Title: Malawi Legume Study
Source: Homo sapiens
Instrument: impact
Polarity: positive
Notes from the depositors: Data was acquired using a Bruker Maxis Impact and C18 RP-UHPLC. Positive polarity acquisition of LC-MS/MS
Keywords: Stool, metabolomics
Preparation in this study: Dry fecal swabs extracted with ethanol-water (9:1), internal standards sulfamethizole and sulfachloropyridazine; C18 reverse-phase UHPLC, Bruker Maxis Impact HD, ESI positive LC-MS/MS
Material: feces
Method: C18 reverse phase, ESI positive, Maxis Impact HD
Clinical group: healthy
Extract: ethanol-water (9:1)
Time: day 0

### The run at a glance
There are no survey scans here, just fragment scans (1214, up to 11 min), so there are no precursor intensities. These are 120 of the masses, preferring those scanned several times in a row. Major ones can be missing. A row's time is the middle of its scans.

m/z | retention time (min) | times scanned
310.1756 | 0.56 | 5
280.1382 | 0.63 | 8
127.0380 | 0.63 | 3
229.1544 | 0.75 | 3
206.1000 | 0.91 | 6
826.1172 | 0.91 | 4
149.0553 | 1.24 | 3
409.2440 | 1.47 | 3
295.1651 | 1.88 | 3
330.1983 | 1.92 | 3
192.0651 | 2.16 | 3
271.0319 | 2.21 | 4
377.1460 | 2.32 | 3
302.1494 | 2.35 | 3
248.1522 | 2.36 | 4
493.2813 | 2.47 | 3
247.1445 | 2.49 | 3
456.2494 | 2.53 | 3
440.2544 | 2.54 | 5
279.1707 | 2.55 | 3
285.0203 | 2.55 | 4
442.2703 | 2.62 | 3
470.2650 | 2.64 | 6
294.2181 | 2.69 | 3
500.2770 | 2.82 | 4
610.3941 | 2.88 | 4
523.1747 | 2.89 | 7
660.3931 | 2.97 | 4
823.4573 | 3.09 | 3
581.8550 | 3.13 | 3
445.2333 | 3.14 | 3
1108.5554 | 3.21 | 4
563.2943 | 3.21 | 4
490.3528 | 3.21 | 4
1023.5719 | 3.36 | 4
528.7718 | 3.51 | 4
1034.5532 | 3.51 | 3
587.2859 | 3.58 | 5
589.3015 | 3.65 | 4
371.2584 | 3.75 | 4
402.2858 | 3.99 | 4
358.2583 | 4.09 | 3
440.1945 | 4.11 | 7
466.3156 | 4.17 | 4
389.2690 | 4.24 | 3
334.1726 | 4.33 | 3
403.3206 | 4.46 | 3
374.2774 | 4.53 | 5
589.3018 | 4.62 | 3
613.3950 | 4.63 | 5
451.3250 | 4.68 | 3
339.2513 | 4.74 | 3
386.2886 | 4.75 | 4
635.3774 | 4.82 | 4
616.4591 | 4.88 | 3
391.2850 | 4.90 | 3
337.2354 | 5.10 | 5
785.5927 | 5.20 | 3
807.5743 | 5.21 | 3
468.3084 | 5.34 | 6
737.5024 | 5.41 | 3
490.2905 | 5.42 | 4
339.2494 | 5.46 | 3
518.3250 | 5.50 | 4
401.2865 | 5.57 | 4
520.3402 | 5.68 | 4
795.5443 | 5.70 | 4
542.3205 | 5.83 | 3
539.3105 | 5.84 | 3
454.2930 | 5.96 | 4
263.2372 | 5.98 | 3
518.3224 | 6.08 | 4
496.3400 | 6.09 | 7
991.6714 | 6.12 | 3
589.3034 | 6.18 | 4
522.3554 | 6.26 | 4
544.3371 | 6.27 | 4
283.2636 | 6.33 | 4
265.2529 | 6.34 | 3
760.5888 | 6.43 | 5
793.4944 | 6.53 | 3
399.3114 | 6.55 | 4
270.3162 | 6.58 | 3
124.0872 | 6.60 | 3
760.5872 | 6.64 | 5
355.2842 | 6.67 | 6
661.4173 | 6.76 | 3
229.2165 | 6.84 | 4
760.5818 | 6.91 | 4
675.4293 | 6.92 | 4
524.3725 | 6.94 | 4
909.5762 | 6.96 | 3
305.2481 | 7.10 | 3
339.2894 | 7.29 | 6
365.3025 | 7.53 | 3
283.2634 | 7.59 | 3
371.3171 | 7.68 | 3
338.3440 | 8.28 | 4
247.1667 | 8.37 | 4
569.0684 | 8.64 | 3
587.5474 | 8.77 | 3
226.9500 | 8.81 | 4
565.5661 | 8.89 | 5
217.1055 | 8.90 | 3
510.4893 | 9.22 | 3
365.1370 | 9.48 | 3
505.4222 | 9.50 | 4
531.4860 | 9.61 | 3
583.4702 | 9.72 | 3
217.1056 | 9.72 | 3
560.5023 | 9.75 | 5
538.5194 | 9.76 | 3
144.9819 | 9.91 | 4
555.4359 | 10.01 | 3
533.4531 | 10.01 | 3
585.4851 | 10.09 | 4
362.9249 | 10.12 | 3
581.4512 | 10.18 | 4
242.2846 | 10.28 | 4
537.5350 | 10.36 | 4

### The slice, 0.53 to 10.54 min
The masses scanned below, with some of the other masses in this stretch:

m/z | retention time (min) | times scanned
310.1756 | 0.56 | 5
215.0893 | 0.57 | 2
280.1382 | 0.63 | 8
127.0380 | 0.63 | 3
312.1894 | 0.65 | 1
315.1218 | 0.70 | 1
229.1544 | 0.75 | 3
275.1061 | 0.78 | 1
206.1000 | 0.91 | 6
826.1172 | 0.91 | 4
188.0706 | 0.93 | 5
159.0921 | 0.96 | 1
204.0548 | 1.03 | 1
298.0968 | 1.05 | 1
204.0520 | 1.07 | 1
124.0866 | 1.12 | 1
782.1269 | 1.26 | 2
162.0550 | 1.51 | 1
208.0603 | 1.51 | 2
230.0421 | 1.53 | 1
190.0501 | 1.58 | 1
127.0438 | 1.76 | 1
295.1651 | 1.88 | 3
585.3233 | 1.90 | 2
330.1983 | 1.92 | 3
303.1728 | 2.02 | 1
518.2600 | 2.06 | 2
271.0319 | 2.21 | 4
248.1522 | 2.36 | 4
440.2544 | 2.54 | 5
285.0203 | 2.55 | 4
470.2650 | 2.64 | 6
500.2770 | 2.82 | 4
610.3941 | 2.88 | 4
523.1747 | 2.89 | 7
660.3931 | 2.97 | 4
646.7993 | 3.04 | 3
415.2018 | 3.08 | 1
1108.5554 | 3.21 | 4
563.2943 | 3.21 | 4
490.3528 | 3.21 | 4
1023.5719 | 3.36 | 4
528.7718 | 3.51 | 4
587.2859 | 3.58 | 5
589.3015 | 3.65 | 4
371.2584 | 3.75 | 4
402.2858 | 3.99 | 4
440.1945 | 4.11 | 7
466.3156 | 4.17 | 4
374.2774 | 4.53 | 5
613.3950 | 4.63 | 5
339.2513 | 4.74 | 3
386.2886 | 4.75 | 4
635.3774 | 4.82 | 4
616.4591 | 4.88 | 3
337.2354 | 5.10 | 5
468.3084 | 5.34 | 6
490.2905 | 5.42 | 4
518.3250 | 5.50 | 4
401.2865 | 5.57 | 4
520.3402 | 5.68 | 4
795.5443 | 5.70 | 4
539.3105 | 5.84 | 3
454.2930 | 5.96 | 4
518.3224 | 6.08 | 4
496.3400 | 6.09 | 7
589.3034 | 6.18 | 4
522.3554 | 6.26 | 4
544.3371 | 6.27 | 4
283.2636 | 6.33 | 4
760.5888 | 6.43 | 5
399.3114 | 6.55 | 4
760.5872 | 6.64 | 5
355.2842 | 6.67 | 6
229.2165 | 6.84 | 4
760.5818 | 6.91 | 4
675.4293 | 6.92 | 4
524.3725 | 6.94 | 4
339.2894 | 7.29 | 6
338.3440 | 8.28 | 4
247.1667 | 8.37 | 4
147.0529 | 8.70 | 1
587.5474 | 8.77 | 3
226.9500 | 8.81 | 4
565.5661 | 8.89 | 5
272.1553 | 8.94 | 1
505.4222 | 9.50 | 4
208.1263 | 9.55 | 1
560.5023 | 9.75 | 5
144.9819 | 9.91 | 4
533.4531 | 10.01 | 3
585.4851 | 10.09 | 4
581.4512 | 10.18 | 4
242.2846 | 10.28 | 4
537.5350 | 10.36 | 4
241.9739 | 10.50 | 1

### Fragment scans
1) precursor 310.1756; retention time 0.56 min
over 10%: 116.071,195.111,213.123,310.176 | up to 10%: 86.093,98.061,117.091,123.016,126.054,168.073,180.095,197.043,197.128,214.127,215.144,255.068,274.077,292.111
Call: Likely formula C15H23N3O4 ([M+H]+, ion C15H24N3O4+). A better scan would help confirm this. Estimated probability 0.75.
Peak formulas, by exact mass:
  310.176 C15H24N3O4+ (precursor)
  213.123 C10H17N2O3+
  197.128 C10H17N2O2+
  116.071 C5H10NO2+
  98.061 C5H8NO+
Structure candidates for C15H23N3O4 [M+H]+, most likely first:
  Pro-Pro-Pro, O=C(O)C1CCCN1C(=O)C1CCCN1C(=O)C1CCCN1 (16%)
  something else (84%)

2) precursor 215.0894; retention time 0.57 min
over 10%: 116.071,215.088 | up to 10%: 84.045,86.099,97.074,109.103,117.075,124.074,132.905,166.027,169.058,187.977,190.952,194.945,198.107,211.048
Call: Low-mass fragments fit 84.045 C4H6NO+.

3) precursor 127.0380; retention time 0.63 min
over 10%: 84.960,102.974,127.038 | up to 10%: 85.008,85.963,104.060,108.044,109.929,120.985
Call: Likely inorganic or metal-containing ion. Estimated probability 0.80.

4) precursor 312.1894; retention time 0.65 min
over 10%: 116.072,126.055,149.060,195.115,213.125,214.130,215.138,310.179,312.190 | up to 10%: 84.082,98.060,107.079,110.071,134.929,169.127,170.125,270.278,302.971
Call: Low-mass fragments fit 110.071 C5H8N3+, 98.060 C5H8NO+.

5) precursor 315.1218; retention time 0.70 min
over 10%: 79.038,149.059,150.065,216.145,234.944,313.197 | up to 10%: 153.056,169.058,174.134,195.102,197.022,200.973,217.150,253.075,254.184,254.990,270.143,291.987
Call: Likely formula C18H18O5 ([M+H]+, ion C18H19O5+). A better scan would help confirm this. Estimated probability 0.90.
Peak formulas, by exact mass:
  195.102 C11H15O3+
  149.059 C9H9O2+
Structure candidates for C18H18O5 [M+H]+, most likely first:
  Diethylene glycol dibenzoate, O=C(OCCOCCOC(=O)c1ccccc1)c1ccccc1 (40%)
  something else (60%)

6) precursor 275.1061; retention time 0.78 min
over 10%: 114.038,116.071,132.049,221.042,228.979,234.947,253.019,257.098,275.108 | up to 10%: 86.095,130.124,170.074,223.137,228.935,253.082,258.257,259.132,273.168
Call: Low-mass fragments fit 116.071 C5H10NO2+.

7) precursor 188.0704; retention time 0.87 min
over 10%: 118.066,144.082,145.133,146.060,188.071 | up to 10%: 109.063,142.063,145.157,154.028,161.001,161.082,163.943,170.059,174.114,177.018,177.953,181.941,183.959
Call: Composition C11H10NO2+; not identified further.

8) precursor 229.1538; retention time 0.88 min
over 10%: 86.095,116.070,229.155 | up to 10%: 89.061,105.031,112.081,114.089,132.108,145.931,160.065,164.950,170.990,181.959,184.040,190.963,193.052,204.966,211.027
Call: Likely formula C11H20N2O3 ([M+H]+, ion C11H21N2O3+). Estimated probability 0.91. Class: Carboxylic acids and derivatives. A better scan would help confirm this.
Peak formulas, by exact mass:
  229.155 C11H21N2O3+ (precursor)
  116.070 C5H10NO2+
Structure candidates for C11H20N2O3 [M+H]+, most likely first:
  H-Ile-Pro-OH, CCC(C)C(N)C(=O)N1CCCC1C(=O)O (17%)
  Leucylproline, CC(C)CC(N)C(=O)N1CCCC1C(=O)O (13%)
  something else (70%)

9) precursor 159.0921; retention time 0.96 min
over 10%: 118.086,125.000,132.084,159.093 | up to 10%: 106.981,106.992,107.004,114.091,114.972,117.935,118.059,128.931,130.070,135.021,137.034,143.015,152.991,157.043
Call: Composition C10H11N2+; not identified further. A better scan would help confirm this.

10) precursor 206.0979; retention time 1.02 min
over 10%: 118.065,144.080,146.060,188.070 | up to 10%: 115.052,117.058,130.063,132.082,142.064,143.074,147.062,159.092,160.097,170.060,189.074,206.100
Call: Low-mass fragments fit 144.080 C10H10N+, 118.065 C8H8N+.

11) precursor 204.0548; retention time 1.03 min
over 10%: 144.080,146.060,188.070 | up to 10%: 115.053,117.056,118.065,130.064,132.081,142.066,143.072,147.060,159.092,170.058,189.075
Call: Not annotated.

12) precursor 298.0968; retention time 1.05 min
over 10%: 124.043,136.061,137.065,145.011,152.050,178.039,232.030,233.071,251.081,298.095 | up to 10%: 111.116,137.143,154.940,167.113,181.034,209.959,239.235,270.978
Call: Composition C11H16N5O3S+; not identified further. A better scan would help confirm this.

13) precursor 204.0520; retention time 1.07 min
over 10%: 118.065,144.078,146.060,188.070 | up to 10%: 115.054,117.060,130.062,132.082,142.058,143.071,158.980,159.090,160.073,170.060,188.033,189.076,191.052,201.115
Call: Probably not a sample metabolite as such: calcium adduct ion, CaC6H14NO4+. Estimated probability 0.66.

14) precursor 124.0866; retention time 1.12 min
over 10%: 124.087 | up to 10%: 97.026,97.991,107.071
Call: Best ion formula, uncertain: C6H10N3+. A better scan would help confirm this.

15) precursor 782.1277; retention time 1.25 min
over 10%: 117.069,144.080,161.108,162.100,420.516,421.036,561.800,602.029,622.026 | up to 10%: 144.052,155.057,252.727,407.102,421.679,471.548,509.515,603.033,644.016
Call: Low-mass fragments fit 161.108 C10H13N2+.

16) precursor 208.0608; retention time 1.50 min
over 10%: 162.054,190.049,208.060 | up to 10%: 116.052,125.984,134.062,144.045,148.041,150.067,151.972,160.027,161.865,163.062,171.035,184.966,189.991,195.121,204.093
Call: Likely formula C10H9NO4 ([M+H]+, ion C10H10NO4+). A better scan would help confirm this. Estimated probability 0.88.
Peak formulas, by exact mass:
  208.060 C10H10NO4+ (precursor)
  162.054 C9H8NO2+

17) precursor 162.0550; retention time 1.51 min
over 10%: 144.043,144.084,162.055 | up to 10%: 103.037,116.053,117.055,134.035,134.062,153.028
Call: Composition C9H8NO2+; not identified further. Possibly formed in the source.

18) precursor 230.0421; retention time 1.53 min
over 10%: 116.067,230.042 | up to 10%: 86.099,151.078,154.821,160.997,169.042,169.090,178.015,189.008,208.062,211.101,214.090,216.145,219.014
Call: Elutes with scan 16, and together they fit one molecule, C10H9NO4, as [M+H]+ there and [M+Na]+ here. So this ion is probably C10H9NNaO4+.

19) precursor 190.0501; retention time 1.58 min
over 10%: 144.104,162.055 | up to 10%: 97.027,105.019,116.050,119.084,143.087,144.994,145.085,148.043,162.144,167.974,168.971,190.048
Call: Appears at about the same time as scan 16, and together they fit one molecule, C10H9NO4, as [M+H]+ there and [M+H-H2O]+ here. The ion is then C10H8NO3+.
Peak formulas, by exact mass:
  190.048 C10H8NO3+ (precursor)
  162.055 C9H8NO2+
  116.050 C8H6N+
Structure candidates for C10H7NO3 [M+H]+, most likely first:
  Kynurenic acid, O=C(O)c1cc(=O)c2ccccc2[nH]1 (34%)
  something else (66%)

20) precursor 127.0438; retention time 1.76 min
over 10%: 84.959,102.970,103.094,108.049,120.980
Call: Likely inorganic or metal-containing ion. A better scan would help confirm this. Estimated probability 0.74.

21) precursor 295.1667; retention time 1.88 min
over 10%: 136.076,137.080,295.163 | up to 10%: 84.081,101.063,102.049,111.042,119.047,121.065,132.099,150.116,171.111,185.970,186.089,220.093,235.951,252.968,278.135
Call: Low-mass fragments fit 136.076 C8H10NO+, 121.065 C8H9O+.

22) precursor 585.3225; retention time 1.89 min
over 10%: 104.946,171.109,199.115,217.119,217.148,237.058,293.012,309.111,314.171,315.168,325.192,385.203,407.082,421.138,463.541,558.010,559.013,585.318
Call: Likely formula C26H44N6O9 ([M+H]+, ion C26H45N6O9+). A better scan would help confirm this. Estimated probability 0.87.
Peak formulas, by exact mass:
  585.318 C26H45N6O9+ (precursor)
  385.203 C12H29N6O8+
  314.171 C14H24N3O5+
Structure candidates for C26H44N6O9 [M+H]+, most likely first:
  CC(N)C(=O)NC(C(=O)NC(C(=O)N1CCCC1C(=O)N1CCCC1C(=O)NC(C(=O)O)C(C)O)C(C)O)C(C)C (in silico) (12%)
  something else (88%)

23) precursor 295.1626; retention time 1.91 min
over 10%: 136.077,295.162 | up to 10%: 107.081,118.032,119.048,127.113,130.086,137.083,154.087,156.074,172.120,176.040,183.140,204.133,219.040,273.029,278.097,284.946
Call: Low-mass fragments fit 130.086 C6H12NO2+, 107.081 C3H11N2O2+.

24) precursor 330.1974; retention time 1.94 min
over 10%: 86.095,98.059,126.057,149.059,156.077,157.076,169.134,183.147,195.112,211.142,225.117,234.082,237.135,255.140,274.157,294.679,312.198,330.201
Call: Low-mass fragments fit 169.134 C9H17N2O+, 157.076 C10H9N2+, 156.077 C6H10N3O2+.

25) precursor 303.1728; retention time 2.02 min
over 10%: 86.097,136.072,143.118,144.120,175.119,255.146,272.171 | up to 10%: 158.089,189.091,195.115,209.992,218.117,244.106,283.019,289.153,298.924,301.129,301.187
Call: Low-mass fragments fit 143.118 C7H15N2O+.

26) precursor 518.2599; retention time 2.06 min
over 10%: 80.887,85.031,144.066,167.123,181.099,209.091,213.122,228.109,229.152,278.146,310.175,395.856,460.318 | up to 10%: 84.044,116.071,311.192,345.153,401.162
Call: Likely formula C25H35N5O7 ([M+H]+, ion C25H36N5O7+). A better scan would help confirm this. Estimated probability 0.85.
Peak formulas, by exact mass:
  401.162 C23H21N4O3+
  311.192 C11H27N4O6+
  310.175 C15H24N3O4+
  278.146 C9H20N5O5+
  213.122 C8H15N5O2+•
  209.091 C10H13N2O3+
  144.066 C6H10NO3+
  116.071 C5H10NO2+
  84.044 C4H6NO+
Structure candidates for C25H35N5O7 [M+H]+, most likely first:
  O=C1CCC(C(=O)N2CCCC2C(=O)N2CCCC2C(=O)N2CCCC2C(=O)N2CCCC2C(=O)O)N1 (in silico) (15%)
  something else (85%)

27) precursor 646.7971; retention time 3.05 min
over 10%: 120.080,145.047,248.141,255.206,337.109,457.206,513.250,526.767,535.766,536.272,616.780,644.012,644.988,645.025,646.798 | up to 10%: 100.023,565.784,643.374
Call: Low-mass fragments fit 120.080 C8H10N+.

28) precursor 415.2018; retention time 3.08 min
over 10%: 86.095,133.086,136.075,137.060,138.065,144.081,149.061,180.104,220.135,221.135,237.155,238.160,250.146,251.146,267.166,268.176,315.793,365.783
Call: Low-mass fragments fit 144.081 C10H10N+, 133.086 C6H13O3+.

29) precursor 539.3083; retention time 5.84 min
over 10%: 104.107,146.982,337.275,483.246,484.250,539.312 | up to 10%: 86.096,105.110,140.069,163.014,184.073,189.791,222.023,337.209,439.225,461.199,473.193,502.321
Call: Neutral losses: C4H8 to 483.246. Low-mass fragments fit 104.107 C5H14NO+.

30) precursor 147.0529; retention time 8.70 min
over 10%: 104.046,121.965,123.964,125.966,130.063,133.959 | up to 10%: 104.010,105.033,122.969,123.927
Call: Likely inorganic or metal-containing ion. Estimated probability 0.80.

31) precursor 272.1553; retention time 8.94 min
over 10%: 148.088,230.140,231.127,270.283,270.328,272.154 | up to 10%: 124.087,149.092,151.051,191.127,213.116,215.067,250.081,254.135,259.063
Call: Low-mass fragments fit 124.087 C6H10N3+.

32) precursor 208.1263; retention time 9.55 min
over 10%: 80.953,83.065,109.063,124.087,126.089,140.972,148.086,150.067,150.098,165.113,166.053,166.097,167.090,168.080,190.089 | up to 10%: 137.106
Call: Unassigned.

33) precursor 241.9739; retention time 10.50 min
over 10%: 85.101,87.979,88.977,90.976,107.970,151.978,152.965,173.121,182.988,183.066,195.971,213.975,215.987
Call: Likely inorganic or metal-containing ion. Estimated probability 0.65.

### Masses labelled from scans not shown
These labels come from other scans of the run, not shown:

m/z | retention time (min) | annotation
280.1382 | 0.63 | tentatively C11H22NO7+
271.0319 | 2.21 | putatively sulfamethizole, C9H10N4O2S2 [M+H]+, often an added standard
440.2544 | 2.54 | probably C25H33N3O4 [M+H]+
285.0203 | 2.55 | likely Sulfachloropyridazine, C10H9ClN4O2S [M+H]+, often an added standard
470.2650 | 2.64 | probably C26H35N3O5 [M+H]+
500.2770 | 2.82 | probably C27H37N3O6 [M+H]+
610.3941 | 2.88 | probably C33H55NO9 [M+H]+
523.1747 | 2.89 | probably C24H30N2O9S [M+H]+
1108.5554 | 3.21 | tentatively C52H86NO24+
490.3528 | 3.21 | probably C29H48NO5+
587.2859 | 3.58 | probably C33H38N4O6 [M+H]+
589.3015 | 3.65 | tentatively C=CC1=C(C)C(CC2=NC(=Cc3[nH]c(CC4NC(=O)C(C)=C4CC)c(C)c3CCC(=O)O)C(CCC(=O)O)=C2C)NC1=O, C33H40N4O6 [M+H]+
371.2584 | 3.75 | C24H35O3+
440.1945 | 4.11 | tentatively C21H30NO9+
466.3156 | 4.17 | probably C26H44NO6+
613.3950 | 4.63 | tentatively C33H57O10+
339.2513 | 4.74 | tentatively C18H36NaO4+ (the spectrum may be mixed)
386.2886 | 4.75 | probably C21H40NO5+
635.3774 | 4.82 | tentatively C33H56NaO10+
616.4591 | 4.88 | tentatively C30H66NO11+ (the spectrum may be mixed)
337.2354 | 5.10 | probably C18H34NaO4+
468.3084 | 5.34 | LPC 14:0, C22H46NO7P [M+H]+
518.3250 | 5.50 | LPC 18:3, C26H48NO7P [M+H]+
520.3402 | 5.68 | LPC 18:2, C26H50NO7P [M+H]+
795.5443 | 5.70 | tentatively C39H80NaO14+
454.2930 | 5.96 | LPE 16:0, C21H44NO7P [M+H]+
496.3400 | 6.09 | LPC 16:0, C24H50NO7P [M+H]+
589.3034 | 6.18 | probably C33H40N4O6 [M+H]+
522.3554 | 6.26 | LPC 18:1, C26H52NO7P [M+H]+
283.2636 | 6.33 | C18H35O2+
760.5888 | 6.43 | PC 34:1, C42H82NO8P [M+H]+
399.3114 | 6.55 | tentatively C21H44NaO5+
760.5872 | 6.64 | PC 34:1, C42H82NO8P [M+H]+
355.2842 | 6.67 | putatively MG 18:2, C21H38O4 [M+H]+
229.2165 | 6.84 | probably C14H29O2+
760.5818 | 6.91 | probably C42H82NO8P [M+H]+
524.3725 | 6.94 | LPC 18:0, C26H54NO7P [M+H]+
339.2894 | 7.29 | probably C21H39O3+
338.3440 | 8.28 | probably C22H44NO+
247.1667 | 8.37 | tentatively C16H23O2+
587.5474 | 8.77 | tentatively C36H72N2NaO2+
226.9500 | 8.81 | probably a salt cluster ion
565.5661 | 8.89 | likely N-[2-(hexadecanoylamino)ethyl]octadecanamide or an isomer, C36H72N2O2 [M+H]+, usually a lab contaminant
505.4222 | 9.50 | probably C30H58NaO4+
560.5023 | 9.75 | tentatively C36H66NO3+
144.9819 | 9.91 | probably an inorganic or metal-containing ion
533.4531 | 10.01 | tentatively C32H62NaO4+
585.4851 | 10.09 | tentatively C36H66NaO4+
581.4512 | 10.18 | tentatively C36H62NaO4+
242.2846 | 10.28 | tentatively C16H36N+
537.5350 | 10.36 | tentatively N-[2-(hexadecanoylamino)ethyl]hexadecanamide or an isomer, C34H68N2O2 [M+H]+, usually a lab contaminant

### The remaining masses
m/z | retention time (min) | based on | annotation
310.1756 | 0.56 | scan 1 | probably C15H23N3O4 [M+H]+
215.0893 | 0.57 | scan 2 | not assigned
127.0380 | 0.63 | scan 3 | probably an inorganic or metal-containing ion
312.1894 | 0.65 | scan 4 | not assigned
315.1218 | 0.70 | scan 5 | probably C18H18O5 [M+H]+
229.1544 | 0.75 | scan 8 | probably C11H20N2O3 [M+H]+
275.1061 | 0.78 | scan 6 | not assigned
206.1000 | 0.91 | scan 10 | not assigned
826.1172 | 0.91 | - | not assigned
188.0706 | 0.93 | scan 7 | probably C11H10NO2+
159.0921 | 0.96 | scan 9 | probably C10H11N2+
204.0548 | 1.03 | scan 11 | not assigned
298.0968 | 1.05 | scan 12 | probably C11H16N5O3S+
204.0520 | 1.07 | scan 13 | probably a calcium adduct ion
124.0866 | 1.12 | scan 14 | tentatively C6H10N3+
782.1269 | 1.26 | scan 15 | not assigned
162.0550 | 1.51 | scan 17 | probably C9H8NO2+
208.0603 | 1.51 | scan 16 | probably C10H9NO4 [M+H]+
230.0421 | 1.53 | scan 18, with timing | probably [M+Na]+ of the molecule that gives 208.0603 (C10H9NO4)
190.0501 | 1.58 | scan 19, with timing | probably [M+H-H2O]+ of the molecule that gives 208.0603 (C10H9NO4)
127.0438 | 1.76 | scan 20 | probably an inorganic or metal-containing ion
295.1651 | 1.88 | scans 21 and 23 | not assigned
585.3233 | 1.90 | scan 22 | probably C26H44N6O9 [M+H]+
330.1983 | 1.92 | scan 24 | not assigned
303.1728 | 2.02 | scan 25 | not assigned
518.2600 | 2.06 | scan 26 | probably C25H35N5O7 [M+H]+
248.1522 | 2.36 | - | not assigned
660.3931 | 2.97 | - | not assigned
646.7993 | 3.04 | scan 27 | not assigned
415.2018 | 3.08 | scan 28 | not assigned
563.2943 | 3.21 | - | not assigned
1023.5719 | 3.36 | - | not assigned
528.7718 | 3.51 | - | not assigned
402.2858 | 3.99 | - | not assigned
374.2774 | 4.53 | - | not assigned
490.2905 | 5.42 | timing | probably [M+Na]+ of the molecule that gives 468.3084 (LPC 14:0)
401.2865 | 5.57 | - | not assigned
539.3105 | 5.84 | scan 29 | not assigned
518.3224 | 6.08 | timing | probably [M+Na]+ of the molecule that gives 496.3400 (LPC 16:0)
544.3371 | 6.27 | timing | probably [M+Na]+ of the molecule that gives 522.3554 (LPC 18:1)
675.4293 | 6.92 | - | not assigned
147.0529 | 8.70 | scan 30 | probably an inorganic or metal-containing ion
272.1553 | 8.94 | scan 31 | not assigned
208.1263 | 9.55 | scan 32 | not assigned
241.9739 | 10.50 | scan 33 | probably an inorganic or metal-containing ion

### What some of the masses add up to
- At 1.51 min, 3 masses probably come from one molecule, C10H9NO4: 208.0603 [M+H]+, 230.0421 [M+Na]+ and 190.0501 [M+H-H2O]+.
- At 5.34 min, 2 masses probably come from one molecule, LPC 14:0 (C22H46NO7P): 468.3084 [M+H]+ and 490.2905 [M+Na]+.
- At 6.09 min, 2 masses probably come from one molecule, LPC 16:0 (C24H50NO7P): 496.3400 [M+H]+ and 518.3224 [M+Na]+.
- At 6.26 min, 2 masses probably come from one molecule, LPC 18:1 (C26H52NO7P): 522.3554 [M+H]+ and 544.3371 [M+Na]+.